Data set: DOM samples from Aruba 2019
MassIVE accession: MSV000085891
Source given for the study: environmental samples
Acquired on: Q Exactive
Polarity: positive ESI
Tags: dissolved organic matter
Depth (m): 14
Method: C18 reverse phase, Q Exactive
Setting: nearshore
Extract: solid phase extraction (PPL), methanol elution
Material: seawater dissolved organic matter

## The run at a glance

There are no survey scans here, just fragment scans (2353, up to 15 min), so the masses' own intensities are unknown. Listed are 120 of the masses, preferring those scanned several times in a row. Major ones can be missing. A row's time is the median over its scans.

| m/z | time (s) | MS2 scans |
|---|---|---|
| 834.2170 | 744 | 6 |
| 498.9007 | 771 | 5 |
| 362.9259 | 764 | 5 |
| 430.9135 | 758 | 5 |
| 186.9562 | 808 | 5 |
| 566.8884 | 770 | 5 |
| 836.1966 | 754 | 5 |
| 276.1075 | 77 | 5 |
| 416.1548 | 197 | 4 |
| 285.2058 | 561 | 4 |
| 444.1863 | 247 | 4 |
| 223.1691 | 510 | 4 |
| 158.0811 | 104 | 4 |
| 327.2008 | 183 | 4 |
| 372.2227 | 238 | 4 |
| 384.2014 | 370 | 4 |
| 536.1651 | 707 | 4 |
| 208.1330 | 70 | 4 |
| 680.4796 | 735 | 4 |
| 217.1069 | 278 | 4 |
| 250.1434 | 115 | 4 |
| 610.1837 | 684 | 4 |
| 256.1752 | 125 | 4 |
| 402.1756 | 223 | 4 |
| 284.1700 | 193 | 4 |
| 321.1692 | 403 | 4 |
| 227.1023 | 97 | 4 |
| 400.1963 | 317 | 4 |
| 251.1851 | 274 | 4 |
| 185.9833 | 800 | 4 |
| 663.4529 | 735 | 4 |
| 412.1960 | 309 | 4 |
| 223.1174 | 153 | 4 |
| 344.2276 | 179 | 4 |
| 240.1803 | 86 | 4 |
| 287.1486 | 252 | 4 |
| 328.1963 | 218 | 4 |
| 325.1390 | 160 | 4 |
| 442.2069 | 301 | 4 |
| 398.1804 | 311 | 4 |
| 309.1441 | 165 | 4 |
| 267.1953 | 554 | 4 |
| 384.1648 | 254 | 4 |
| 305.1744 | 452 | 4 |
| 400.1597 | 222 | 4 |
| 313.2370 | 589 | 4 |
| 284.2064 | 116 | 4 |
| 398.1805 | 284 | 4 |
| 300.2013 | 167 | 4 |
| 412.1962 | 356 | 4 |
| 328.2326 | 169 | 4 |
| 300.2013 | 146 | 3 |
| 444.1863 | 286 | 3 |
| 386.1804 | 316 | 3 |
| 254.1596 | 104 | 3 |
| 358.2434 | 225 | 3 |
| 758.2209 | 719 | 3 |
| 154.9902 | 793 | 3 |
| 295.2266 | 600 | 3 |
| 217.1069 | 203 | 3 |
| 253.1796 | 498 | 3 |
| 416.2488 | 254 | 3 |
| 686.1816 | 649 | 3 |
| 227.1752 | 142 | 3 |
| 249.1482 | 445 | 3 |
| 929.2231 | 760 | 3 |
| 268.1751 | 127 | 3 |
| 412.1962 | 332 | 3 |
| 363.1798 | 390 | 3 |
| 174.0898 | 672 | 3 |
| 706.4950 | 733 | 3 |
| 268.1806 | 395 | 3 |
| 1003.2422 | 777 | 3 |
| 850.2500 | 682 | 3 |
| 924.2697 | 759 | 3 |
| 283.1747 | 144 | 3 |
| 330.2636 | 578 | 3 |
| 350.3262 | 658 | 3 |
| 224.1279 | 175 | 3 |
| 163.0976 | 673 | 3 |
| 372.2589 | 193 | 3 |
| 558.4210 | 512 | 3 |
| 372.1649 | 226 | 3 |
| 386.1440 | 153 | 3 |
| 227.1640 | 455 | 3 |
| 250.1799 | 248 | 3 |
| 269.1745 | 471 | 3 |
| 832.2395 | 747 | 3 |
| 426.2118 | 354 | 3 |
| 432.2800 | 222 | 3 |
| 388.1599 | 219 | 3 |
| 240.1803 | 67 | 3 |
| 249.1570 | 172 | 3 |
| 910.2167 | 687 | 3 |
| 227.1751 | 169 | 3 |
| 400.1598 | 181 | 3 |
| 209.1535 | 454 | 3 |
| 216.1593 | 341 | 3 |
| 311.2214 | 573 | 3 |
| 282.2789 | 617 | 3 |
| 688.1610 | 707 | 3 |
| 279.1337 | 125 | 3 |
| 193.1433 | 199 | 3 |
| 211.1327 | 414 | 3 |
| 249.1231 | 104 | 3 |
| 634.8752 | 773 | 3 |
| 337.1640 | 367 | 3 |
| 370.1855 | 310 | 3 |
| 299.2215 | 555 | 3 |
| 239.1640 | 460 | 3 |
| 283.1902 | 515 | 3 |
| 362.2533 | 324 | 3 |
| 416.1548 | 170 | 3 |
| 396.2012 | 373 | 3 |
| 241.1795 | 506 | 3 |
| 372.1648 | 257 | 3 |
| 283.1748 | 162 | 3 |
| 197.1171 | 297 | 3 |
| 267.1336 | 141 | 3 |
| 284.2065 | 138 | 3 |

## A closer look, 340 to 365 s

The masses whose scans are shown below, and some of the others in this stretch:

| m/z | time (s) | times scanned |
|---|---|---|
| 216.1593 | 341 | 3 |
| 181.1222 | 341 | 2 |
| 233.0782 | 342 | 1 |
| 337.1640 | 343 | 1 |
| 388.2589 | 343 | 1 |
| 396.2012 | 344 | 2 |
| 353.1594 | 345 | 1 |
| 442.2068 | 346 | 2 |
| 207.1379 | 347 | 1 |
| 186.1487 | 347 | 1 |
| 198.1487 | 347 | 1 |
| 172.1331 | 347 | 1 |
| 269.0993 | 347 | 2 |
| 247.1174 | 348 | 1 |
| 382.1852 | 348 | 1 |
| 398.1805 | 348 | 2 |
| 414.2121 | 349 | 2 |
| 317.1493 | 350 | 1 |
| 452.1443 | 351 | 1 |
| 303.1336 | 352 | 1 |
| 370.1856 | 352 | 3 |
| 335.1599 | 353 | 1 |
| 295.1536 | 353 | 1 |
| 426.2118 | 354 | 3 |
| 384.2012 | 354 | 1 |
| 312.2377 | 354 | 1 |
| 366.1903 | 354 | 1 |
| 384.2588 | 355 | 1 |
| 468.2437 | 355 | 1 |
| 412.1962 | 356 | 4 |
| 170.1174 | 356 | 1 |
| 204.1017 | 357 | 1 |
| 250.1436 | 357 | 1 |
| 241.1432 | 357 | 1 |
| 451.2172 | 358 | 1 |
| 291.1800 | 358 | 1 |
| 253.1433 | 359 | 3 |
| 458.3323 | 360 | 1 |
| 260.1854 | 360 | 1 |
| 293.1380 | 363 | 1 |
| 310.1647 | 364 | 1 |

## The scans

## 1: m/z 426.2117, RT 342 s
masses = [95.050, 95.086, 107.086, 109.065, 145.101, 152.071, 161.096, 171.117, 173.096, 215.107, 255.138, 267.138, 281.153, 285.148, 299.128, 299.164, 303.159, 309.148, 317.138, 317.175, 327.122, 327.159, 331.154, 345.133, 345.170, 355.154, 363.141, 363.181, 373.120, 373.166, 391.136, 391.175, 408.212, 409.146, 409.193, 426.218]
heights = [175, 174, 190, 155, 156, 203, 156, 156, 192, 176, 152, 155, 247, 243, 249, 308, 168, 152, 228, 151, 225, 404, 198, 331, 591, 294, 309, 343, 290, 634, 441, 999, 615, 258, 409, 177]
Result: Ion formula C21H32NO8+; adduct and structure open.
Peak assignments: 391.175 C21H27O7+ (H2O + NH3 lost) | 373.166 C21H25O6+ (2 H2O + NH3 lost) | 363.181 C20H27O6+ (CH5NO2 lost) | 355.154 C21H23O5+ | 345.170 C20H25O5+ | 345.133 C19H21O6+ | 331.154 C19H23O5+ | 327.159 C20H23O4+ | 317.175 C19H25O4+ | 317.138 C18H21O5+ | 309.148 C20H21O3+ | 303.159 C18H23O4+ | 299.164 C19H23O3+ | 299.128 C18H19O4+ | 285.148 C18H21O3+ | 281.153 C19H21O2+ | 267.138 C18H19O2+ | 215.107 C14H15O2+ | 173.096 C12H13O+ | 171.117 C13H15+ | 161.096 C11H13O+ | 152.071 C8H10NO2+ | 145.101 C11H13+ | 109.065 C7H9O+ | 107.086 C8H11+ | 95.086 C7H11+ | 95.050 C6H7O+

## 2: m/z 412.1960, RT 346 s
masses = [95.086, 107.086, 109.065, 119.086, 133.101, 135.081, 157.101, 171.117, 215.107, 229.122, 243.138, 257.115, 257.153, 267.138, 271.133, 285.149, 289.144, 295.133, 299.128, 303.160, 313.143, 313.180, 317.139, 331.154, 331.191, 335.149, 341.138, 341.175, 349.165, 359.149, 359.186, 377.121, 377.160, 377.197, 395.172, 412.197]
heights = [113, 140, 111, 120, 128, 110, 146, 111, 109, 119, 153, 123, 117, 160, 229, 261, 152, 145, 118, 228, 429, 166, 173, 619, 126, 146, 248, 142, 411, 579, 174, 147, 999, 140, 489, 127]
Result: Ion C20H30NO8+, likely [M+NH4]+ of C20H26O8; structure open.
Peak assignments: 412.197 precursor | 395.172 C20H27O8+ (NH3 lost) | 377.160 C20H25O7+ (H2O + NH3 lost) | 359.149 C20H23O6+ (2 H2O + NH3 lost) | 349.165 C19H25O6+ (CH5NO2 lost) | 341.138 C20H21O5+ | 335.149 C18H23O6+ (C2H7NO2 lost) | 331.154 C19H23O5+ | 317.139 C18H21O5+ | 313.143 C19H21O4+ | 303.160 C18H23O4+ | 299.128 C18H19O4+ | 295.133 C19H19O3+ | 289.144 C17H21O4+ | 285.149 C18H21O3+ | 271.133 C17H19O3+ | 267.138 C18H19O2+ | 257.153 C17H21O2+ | 243.138 C16H19O2+ | 229.122 C15H17O2+ | 215.107 C14H15O2+ | 171.117 C13H15+ | 157.101 C12H13+ | 135.081 C9H11O+ | 133.101 C10H13+ | 119.086 C9H11+ | 109.065 C7H9O+ | 107.086 C8H11+ | 95.086 C7H11+

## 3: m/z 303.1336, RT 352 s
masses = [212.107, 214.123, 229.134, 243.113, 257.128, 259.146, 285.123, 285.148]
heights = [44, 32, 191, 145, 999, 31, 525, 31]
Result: Ion formula C16H19N2O4+; adduct and structure open.
Peak assignments: 285.123 C16H17N2O3+ (H2O lost) | 257.128 C15H17N2O2+ (CH2O2 lost) | 243.113 C14H15N2O2+ (C2H4O2 lost) | 229.134 C14H17N2O+ (C2H2O3 lost) | 212.107 C14H14NO+ (C2H5NO3 lost)

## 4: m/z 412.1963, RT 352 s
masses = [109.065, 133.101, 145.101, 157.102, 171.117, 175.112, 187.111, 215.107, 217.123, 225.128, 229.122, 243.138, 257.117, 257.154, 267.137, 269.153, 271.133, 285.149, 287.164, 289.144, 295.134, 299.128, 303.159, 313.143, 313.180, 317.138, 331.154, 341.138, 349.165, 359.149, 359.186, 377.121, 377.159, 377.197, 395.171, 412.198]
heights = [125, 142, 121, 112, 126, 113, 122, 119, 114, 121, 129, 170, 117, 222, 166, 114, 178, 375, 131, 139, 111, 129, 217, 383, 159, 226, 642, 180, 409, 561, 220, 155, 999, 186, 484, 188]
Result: Ion C20H30NO8+, likely [M+NH4]+ of C20H26O8; structure open.
Peak assignments: 412.198 precursor | 395.171 C20H27O8+ (NH3 lost) | 377.159 C20H25O7+ (H2O + NH3 lost) | 359.149 C20H23O6+ (2 H2O + NH3 lost) | 349.165 C19H25O6+ (CH5NO2 lost) | 341.138 C20H21O5+ | 331.154 C19H23O5+ | 317.138 C18H21O5+ | 313.143 C19H21O4+ | 303.159 C18H23O4+ | 299.128 C18H19O4+ | 295.134 C19H19O3+ | 289.144 C17H21O4+ | 287.164 C18H23O3+ | 285.149 C18H21O3+ | 271.133 C17H19O3+ | 267.137 C18H19O2+ | 257.154 C17H21O2+ | 243.138 C16H19O2+ | 229.122 C15H17O2+ | 225.128 C16H17O+ | 217.123 C14H17O2+ | 215.107 C14H15O2+ | 187.111 C13H15O+ | 175.112 C12H15O+ | 171.117 C13H15+ | 157.102 C12H13+ | 145.101 C11H13+ | 133.101 C10H13+ | 109.065 C7H9O+

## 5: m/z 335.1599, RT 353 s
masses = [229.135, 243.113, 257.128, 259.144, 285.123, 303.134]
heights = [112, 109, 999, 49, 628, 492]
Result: Ion C17H23N2O5+, likely [M+H]+ of C17H22N2O5; structure open.
Peak assignments: 303.134 C16H19N2O4+ (CH4O lost) | 285.123 C16H17N2O3+ | 259.144 C15H19N2O2+ (C2H4O3 lost) | 257.128 C15H17N2O2+ (C2H6O3 lost) | 243.113 C14H15N2O2+ (C3H8O3 lost) | 229.135 C14H17N2O+

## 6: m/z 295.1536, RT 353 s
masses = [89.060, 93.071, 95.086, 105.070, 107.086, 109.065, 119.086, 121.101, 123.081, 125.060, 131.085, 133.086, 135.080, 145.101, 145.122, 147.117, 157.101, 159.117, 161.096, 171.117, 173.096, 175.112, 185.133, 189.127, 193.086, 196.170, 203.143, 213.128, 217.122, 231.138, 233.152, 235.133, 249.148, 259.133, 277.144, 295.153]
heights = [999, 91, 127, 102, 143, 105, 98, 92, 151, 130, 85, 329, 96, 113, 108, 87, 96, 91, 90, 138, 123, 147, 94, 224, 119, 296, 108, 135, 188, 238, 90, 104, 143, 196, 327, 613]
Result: Ion formula C16H23O5+; adduct and structure open.
Peak assignments: 295.153 precursor | 277.144 C16H21O4+ (H2O lost) | 259.133 C16H19O3+ (2 H2O lost) | 235.133 C14H19O3+ (C2H4O2 lost) | 231.138 C15H19O2+ (CH2O2 + H2O lost) | 217.122 C14H17O2+ (C2H6O3 lost) | 213.128 C15H17O+ | 203.143 C14H19O+ (C2H4O4 lost) | 193.086 C11H13O3+ | 189.127 C13H17O+ | 185.133 C14H17+ | 175.112 C12H15O+ | 173.096 C12H13O+ | 171.117 C13H15+ | 161.096 C11H13O+ | 159.117 C12H15+ | 157.101 C12H13+ | 147.117 C11H15+ | 145.122 C8H17O2+ | 145.101 C11H13+ | 135.080 C9H11O+ | 133.086 C6H13O3+ | 131.085 C10H11+ | 125.060 C7H9O2+ | 123.081 C8H11O+ | 121.101 C9H13+ | 119.086 C9H11+ | 109.065 C7H9O+ | 107.086 C8H11+ | 105.070 C8H9+ | 95.086 C7H11+ | 93.071 C7H9+ | 89.060 C4H9O2+

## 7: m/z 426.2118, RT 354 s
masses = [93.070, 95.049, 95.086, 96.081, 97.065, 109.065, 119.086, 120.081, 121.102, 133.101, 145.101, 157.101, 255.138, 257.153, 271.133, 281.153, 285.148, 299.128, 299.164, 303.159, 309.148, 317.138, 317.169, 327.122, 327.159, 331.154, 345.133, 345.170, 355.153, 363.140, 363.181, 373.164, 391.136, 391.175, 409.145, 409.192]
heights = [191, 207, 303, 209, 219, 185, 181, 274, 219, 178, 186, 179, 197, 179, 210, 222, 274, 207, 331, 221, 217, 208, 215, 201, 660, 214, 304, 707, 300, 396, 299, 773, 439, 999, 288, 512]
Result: Ion formula C21H32NO8+; adduct and structure open.
Peak assignments: 391.175 C21H27O7+ (H2O + NH3 lost) | 373.164 C21H25O6+ (2 H2O + NH3 lost) | 363.181 C20H27O6+ (CH5NO2 lost) | 345.170 C20H25O5+ | 345.133 C19H21O6+ | 331.154 C19H23O5+ | 327.159 C20H23O4+ | 327.122 C19H19O5+ | 317.138 C18H21O5+ | 309.148 C20H21O3+ | 303.159 C18H23O4+ | 299.164 C19H23O3+ | 299.128 C18H19O4+ | 285.148 C18H21O3+ | 157.101 C12H13+ | 145.101 C11H13+ | 133.101 C10H13+ | 121.102 C9H13+ | 119.086 C9H11+ | 109.065 C7H9O+ | 97.065 C6H9O+ | 95.086 C7H11+ | 95.049 C6H7O+ | 93.070 C7H9+

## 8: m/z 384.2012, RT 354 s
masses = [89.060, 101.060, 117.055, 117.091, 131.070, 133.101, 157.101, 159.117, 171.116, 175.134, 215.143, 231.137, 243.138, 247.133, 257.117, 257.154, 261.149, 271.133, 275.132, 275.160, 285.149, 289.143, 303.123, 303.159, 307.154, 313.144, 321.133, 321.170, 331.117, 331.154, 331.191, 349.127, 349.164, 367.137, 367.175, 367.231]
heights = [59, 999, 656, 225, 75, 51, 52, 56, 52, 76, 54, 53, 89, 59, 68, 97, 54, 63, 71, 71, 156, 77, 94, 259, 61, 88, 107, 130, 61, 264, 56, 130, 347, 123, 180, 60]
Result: Ion C19H30NO7+, likely [M+NH4]+ of C19H26O7; structure open.
Peak assignments: 367.175 C19H27O7+ (NH3 lost) | 349.164 C19H25O6+ (H2O + NH3 lost) | 331.154 C19H23O5+ (2 H2O + NH3 lost) | 321.170 C18H25O5+ (CH5NO2 lost) | 321.133 C17H21O6+ | 313.144 C19H21O4+ | 307.154 C17H23O5+ (C2H7NO2 lost) | 303.159 C18H23O4+ | 303.123 C17H19O5+ | 289.143 C17H21O4+ | 285.149 C18H21O3+ | 271.133 C17H19O3+ | 261.149 C16H21O3+ | 257.154 C17H21O2+ | 257.117 C16H17O3+ | 247.133 C15H19O3+ | 243.138 C16H19O2+ | 231.137 C15H19O2+ | 215.143 C15H19O+ | 175.134 C9H19O3+ | 171.116 C13H15+ | 159.117 C12H15+ | 157.101 C12H13+ | 133.101 C10H13+ | 131.070 C6H11O3+ | 117.091 C6H13O2+ | 117.055 C5H9O3+ | 101.060 C5H9O2+ | 89.060 C4H9O2+

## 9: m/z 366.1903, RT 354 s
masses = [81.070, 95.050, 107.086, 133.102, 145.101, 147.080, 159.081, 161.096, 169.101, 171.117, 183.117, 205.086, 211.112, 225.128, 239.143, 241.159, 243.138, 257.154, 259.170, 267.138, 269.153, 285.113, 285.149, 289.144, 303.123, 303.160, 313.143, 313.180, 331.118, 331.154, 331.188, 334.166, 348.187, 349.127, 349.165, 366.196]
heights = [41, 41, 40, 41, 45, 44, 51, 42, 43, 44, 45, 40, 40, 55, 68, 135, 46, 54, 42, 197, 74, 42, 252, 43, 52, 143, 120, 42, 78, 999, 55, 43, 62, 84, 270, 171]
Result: Ion C19H28NO6+, likely [M+NH4]+ of C19H24O6; structure open.
Peak assignments: 366.196 precursor | 349.165 C19H25O6+ (NH3 lost) | 334.166 C18H24NO5+ (CH4O lost) | 331.154 C19H23O5+ (H2O + NH3 lost) | 313.143 C19H21O4+ (2 H2O + NH3 lost) | 303.160 C18H23O4+ (CH5NO2 lost) | 303.123 C17H19O5+ | 289.144 C17H21O4+ (C2H7NO2 lost) | 285.149 C18H21O3+ | 285.113 C17H17O4+ | 269.153 C18H21O2+ | 267.138 C18H19O2+ | 259.170 C17H23O2+ | 257.154 C17H21O2+ | 243.138 C16H19O2+ | 241.159 C17H21O+ | 239.143 C17H19O+ | 225.128 C16H17O+ | 205.086 C12H13O3+ | 183.117 C14H15+ | 171.117 C13H15+ | 169.101 C13H13+ | 161.096 C11H13O+ | 159.081 C11H11O+ | 147.080 C10H11O+ | 145.101 C11H13+ | 133.102 C10H13+ | 107.086 C8H11+ | 95.050 C6H7O+ | 81.070 C6H9+

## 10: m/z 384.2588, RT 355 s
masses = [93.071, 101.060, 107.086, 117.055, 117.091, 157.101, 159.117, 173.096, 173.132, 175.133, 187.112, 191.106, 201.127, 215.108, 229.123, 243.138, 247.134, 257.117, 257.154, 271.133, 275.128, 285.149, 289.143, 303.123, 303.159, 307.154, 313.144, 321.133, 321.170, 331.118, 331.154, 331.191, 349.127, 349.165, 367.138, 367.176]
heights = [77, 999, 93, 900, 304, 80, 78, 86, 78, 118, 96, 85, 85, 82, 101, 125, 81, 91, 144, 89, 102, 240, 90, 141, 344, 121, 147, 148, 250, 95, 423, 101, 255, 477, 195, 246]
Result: Ion C17H38NO8+, likely [M+NH4]+ of C17H34O8; structure open. Some main peaks are unassigned, so the spectrum may be mixed.

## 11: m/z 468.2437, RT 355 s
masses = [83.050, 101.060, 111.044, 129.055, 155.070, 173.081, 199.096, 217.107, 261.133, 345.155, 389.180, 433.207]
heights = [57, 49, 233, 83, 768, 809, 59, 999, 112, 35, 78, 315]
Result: Ion C20H38NO11+, likely [M+NH4]+ of C20H34O11; structure open. Likely class: Carboxylic acids and derivatives.
Peak assignments: 433.207 C20H33O10+ (H2O + NH3 lost) | 389.180 C18H29O9+ | 261.133 C12H21O6+ | 217.107 C10H17O5+ | 199.096 C10H15O4+ | 173.081 C8H13O4+ | 155.070 C8H11O3+ | 129.055 C6H9O3+ | 111.044 C6H7O2+ | 101.060 C5H9O2+ | 83.050 C5H7O+
Chance of each structure for C20H34O11 [M+NH4]+: O=C(O)CCCCC(=O)OCCOCCOCCOCCOC(=O)CCCCC(=O)O (7%) | O=C(CCCCC(=O)OCCOCCOC(=O)CCCCC(=O)OCCO)OCCO (in silico) (5%) | something else (88%)

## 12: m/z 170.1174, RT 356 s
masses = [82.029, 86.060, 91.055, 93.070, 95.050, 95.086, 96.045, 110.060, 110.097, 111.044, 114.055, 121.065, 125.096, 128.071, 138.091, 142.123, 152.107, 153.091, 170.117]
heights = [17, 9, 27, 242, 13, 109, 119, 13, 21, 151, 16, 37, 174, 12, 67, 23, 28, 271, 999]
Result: Ion formula C9H16NO2+; adduct and structure open.
Peak assignments: 170.117 precursor | 153.091 C9H13O2+ (NH3 lost) | 152.107 C9H14NO+ (H2O lost) | 142.123 C8H16NO+ (CO lost) | 138.091 C8H12NO+ (CH4O lost) | 128.071 C6H10NO2+ (C3H6 lost) | 125.096 C8H13O+ (CH3NO lost) | 121.065 C8H9O+ | 114.055 C5H8NO2+ (C4H8 lost) | 111.044 C6H7O2+ (C3H9N lost) | 110.097 C7H12N+ (C2H4O2 lost) | 110.060 C6H8NO+ (C3H8O lost) | 96.045 C5H6NO+ (C4H10O lost) | 95.086 C7H11+ (C2H5NO2 lost) | 95.050 C6H7O+ (C3H9NO lost) | 93.070 C7H9+ (C2H7NO2 lost) | 91.055 C7H7+ | 82.029 C4H4NO+ (C5H12O lost)

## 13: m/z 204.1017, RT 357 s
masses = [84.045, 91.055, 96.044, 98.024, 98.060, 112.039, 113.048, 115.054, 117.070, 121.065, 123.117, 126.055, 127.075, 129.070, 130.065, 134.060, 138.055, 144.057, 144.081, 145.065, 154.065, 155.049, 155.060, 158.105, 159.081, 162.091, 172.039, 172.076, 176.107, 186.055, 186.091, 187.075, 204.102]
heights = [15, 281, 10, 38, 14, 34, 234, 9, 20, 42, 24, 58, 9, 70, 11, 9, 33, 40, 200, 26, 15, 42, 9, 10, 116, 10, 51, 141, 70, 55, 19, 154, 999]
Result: Ion formula C12H14NO2+; adduct and structure open.
Peak assignments: 204.102 precursor | 187.075 C12H11O2+ (NH3 lost) | 186.091 C12H12NO+ (H2O lost) | 176.107 C11H14NO+ (CO lost) | 172.076 C11H10NO+ (CH4O lost) | 159.081 C11H11O+ (CH3NO lost) | 155.049 C11H7O+ | 154.065 C11H8N+ | 145.065 C10H9O+ (C2H5NO lost) | 144.081 C10H10N+ (C2H4O2 lost) | 144.057 C10H8O+• | 138.055 C7H8NO2+ (C5H6 lost) | 130.065 C9H8N+ (C3H6O2 lost) | 129.070 C10H9+ (C2H5NO2 lost) | 126.055 C6H8NO2+ (C6H6 lost) | 121.065 C8H9O+ (C4H5NO lost) | 117.070 C9H9+ (C3H5NO2 lost) | 112.039 C5H6NO2+ (C7H8 lost) | 98.060 C5H8NO+ | 98.024 C4H4NO2+ | 91.055 C7H7+ | 84.045 C4H6NO+

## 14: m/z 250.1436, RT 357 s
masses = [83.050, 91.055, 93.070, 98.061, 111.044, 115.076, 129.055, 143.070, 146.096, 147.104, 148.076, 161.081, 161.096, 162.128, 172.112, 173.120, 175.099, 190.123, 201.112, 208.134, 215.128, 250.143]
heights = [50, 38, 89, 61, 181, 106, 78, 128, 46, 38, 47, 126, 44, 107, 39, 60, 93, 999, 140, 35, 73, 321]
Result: Ion formula C14H20NO3+; adduct and structure open.
Peak assignments: 250.143 precursor | 190.123 C12H16NO+ (C2H4O2 lost) | 162.128 C11H16N+ (C3H4O3 lost) | 161.096 C11H13O+ (C3H7NO2 lost) | 148.076 C9H10NO+ | 146.096 C10H12N+ | 143.070 C7H11O3+ | 129.055 C6H9O3+ | 115.076 C6H11O2+ | 111.044 C6H7O2+ | 98.061 C5H8NO+ | 93.070 C7H9+ | 83.050 C5H7O+

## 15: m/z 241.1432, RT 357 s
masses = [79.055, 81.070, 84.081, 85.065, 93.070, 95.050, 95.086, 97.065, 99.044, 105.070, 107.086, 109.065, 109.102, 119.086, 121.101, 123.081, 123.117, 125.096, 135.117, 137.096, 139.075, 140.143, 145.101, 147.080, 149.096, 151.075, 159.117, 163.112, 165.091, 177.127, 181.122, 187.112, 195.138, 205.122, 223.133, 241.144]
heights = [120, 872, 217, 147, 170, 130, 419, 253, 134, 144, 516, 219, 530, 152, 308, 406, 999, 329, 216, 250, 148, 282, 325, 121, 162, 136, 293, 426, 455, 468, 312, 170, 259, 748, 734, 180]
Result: Formula only (level 4): C13H20O4, [M+H]+.
Peak assignments: 241.144 precursor | 223.133 C13H19O3+ (H2O lost) | 205.122 C13H17O2+ (2 H2O lost) | 195.138 C12H19O2+ (CH2O2 lost) | 187.112 C13H15O+ (3 H2O lost) | 181.122 C11H17O2+ (C2H4O2 lost) | 177.127 C12H17O+ (CH2O2 + H2O lost) | 165.091 C10H13O2+ (C3H8O2 lost) | 163.112 C11H15O+ (C2H6O3 lost) | 159.117 C12H15+ | 151.075 C9H11O2+ (C4H10O2 lost) | 149.096 C10H13O+ (C3H8O3 lost) | 147.080 C10H11O+ | 145.101 C11H13+ | 139.075 C8H11O2+ | 137.096 C9H13O+ | 135.117 C10H15+ | 125.096 C8H13O+ | 123.117 C9H15+ | 123.081 C8H11O+ | 121.101 C9H13+ | 119.086 C9H11+ | 109.102 C8H13+ | 109.065 C7H9O+ | 107.086 C8H11+ | 105.070 C8H9+ | 99.044 C5H7O2+ | 97.065 C6H9O+ | 95.086 C7H11+ | 95.050 C6H7O+ | 93.070 C7H9+ | 85.065 C5H9O+ | 81.070 C6H9+ | 79.055 C6H7+

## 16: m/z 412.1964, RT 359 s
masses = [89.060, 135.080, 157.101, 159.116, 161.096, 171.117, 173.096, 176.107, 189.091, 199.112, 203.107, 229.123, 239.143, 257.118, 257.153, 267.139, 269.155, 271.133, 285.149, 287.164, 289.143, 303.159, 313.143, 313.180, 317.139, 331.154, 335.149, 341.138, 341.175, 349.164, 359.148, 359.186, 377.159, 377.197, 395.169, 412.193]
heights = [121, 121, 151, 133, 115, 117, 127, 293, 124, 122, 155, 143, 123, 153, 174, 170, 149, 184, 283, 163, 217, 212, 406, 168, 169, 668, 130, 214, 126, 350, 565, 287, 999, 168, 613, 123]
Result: Ion formula C20H30NO8+; adduct and structure open.
Peak assignments: 412.193 precursor | 395.169 C20H27O8+ (NH3 lost) | 377.159 C20H25O7+ (H2O + NH3 lost) | 359.148 C20H23O6+ (2 H2O + NH3 lost) | 349.164 C19H25O6+ (CH5NO2 lost) | 341.138 C20H21O5+ | 335.149 C18H23O6+ (C2H7NO2 lost) | 331.154 C19H23O5+ | 317.139 C18H21O5+ | 313.143 C19H21O4+ | 303.159 C18H23O4+ | 289.143 C17H21O4+ | 287.164 C18H23O3+ | 285.149 C18H21O3+ | 271.133 C17H19O3+ | 267.139 C18H19O2+ | 239.143 C17H19O+ | 229.123 C15H17O2+ | 203.107 C13H15O2+ | 199.112 C14H15O+ | 189.091 C12H13O2+ | 176.107 C11H14NO+ | 173.096 C12H13O+ | 171.117 C13H15+ | 161.096 C11H13O+ | 157.101 C12H13+ | 135.080 C9H11O+ | 89.060 C4H9O2+

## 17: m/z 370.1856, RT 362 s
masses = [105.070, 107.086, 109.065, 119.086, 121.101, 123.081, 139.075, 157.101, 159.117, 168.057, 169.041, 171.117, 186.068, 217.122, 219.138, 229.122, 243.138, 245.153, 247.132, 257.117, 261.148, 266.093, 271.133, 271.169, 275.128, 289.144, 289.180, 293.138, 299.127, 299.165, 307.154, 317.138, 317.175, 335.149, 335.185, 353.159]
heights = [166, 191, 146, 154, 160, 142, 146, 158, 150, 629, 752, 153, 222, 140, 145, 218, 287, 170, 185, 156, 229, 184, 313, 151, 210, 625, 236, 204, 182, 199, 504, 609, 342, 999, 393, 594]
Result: Ion C18H28NO7+, likely [M+NH4]+ of C18H24O7; structure open.
Peak assignments: 353.159 C18H25O7+ (NH3 lost) | 335.149 C18H23O6+ (H2O + NH3 lost) | 317.138 C18H21O5+ (2 H2O + NH3 lost) | 307.154 C17H23O5+ (CH5NO2 lost) | 299.127 C18H19O4+ | 293.138 C16H21O5+ (C2H7NO2 lost) | 289.144 C17H21O4+ | 275.128 C16H19O4+ | 271.133 C17H19O3+ | 257.117 C16H17O3+ | 245.153 C16H21O2+ | 243.138 C16H19O2+ | 229.122 C15H17O2+ | 219.138 C14H19O2+ | 217.122 C14H17O2+ | 186.068 C12H10O2+• | 171.117 C13H15+ | 168.057 C12H8O+• | 159.117 C12H15+ | 157.101 C12H13+ | 139.075 C8H11O2+ | 123.081 C8H11O+ | 121.101 C9H13+ | 119.086 C9H11+ | 109.065 C7H9O+ | 107.086 C8H11+ | 105.070 C8H9+

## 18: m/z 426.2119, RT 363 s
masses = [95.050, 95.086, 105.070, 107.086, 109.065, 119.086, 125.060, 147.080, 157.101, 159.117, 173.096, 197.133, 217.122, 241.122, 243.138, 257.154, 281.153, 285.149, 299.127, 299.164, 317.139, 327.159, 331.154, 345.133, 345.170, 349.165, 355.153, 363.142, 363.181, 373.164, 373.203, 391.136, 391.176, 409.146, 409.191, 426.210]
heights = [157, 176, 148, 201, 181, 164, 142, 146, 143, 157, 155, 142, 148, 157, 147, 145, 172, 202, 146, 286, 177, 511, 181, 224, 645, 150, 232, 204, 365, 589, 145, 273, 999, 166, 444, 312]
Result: Ion C21H32NO8+, likely [M+NH4]+ of C21H28O8; structure open.
Peak assignments: 426.210 precursor | 391.176 C21H27O7+ (H2O + NH3 lost) | 373.164 C21H25O6+ (2 H2O + NH3 lost) | 363.181 C20H27O6+ (CH5NO2 lost) | 349.165 C19H25O6+ (C2H7NO2 lost) | 345.170 C20H25O5+ | 345.133 C19H21O6+ | 331.154 C19H23O5+ | 327.159 C20H23O4+ | 317.139 C18H21O5+ | 299.164 C19H23O3+ | 299.127 C18H19O4+ | 285.149 C18H21O3+ | 281.153 C19H21O2+ | 257.154 C17H21O2+ | 243.138 C16H19O2+ | 217.122 C14H17O2+ | 197.133 C15H17+ | 173.096 C12H13O+ | 159.117 C12H15+ | 157.101 C12H13+ | 147.080 C10H11O+ | 125.060 C7H9O2+ | 119.086 C9H11+ | 109.065 C7H9O+ | 107.086 C8H11+ | 105.070 C8H9+ | 95.086 C7H11+ | 95.050 C6H7O+

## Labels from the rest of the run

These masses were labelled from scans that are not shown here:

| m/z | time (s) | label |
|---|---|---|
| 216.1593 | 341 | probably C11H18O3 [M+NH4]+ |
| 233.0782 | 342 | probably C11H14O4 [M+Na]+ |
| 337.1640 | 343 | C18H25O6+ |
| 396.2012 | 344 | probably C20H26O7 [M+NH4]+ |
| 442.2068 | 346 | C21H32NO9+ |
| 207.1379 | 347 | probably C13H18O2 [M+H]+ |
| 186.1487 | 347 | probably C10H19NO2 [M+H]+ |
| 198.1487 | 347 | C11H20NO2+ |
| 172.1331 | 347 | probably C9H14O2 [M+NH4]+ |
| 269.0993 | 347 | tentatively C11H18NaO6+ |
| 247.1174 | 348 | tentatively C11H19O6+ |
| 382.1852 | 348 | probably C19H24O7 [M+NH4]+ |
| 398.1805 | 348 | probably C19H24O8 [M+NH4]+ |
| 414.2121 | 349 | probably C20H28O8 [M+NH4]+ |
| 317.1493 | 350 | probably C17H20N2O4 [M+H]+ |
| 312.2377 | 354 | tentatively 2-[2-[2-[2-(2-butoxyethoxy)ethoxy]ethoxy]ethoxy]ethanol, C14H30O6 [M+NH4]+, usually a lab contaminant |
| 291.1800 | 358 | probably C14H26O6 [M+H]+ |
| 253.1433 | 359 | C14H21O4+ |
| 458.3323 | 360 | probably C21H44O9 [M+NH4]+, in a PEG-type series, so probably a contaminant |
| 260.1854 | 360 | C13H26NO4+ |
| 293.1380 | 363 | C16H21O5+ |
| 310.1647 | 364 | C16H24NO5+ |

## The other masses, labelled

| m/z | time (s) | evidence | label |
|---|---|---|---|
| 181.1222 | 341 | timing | probably [M+H-H2O]+ of the molecule that gives 216.1593 (C11H18O3) |
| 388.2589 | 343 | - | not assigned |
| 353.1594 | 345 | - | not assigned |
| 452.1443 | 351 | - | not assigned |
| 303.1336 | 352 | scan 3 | C16H19N2O4+ |
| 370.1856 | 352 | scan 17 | probably C18H24O7 [M+NH4]+ |
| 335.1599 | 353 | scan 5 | probably C17H22N2O5 [M+H]+ |
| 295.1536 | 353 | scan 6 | C16H23O5+ |
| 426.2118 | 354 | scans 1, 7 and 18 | probably C21H28O8 [M+NH4]+ |
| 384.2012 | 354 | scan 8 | probably C19H26O7 [M+NH4]+ |
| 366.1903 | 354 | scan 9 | probably C19H24O6 [M+NH4]+ |
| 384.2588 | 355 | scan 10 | probably C17H34O8 [M+NH4]+ (the spectrum may be mixed) |
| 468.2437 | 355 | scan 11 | probably C20H34O11 [M+NH4]+ |
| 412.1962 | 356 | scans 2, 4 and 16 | probably C20H26O8 [M+NH4]+ |
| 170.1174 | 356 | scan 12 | C9H16NO2+ |
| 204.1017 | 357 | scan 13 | C12H14NO2+ |
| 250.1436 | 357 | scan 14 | C14H20NO3+ |
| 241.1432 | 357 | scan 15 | probably C13H20O4 [M+H]+ |
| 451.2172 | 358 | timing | probably [M+H]+ of the molecule that gives 468.2437 (C20H34O11) |

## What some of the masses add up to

- At 341 s, 2 masses probably come from one molecule, C11H18O3: 216.1593 [M+NH4]+ and 181.1222 [M+H-H2O]+.
- At 355 s, 2 masses probably come from one molecule, C20H34O11: 468.2437 [M+NH4]+ and 451.2172 [M+H]+.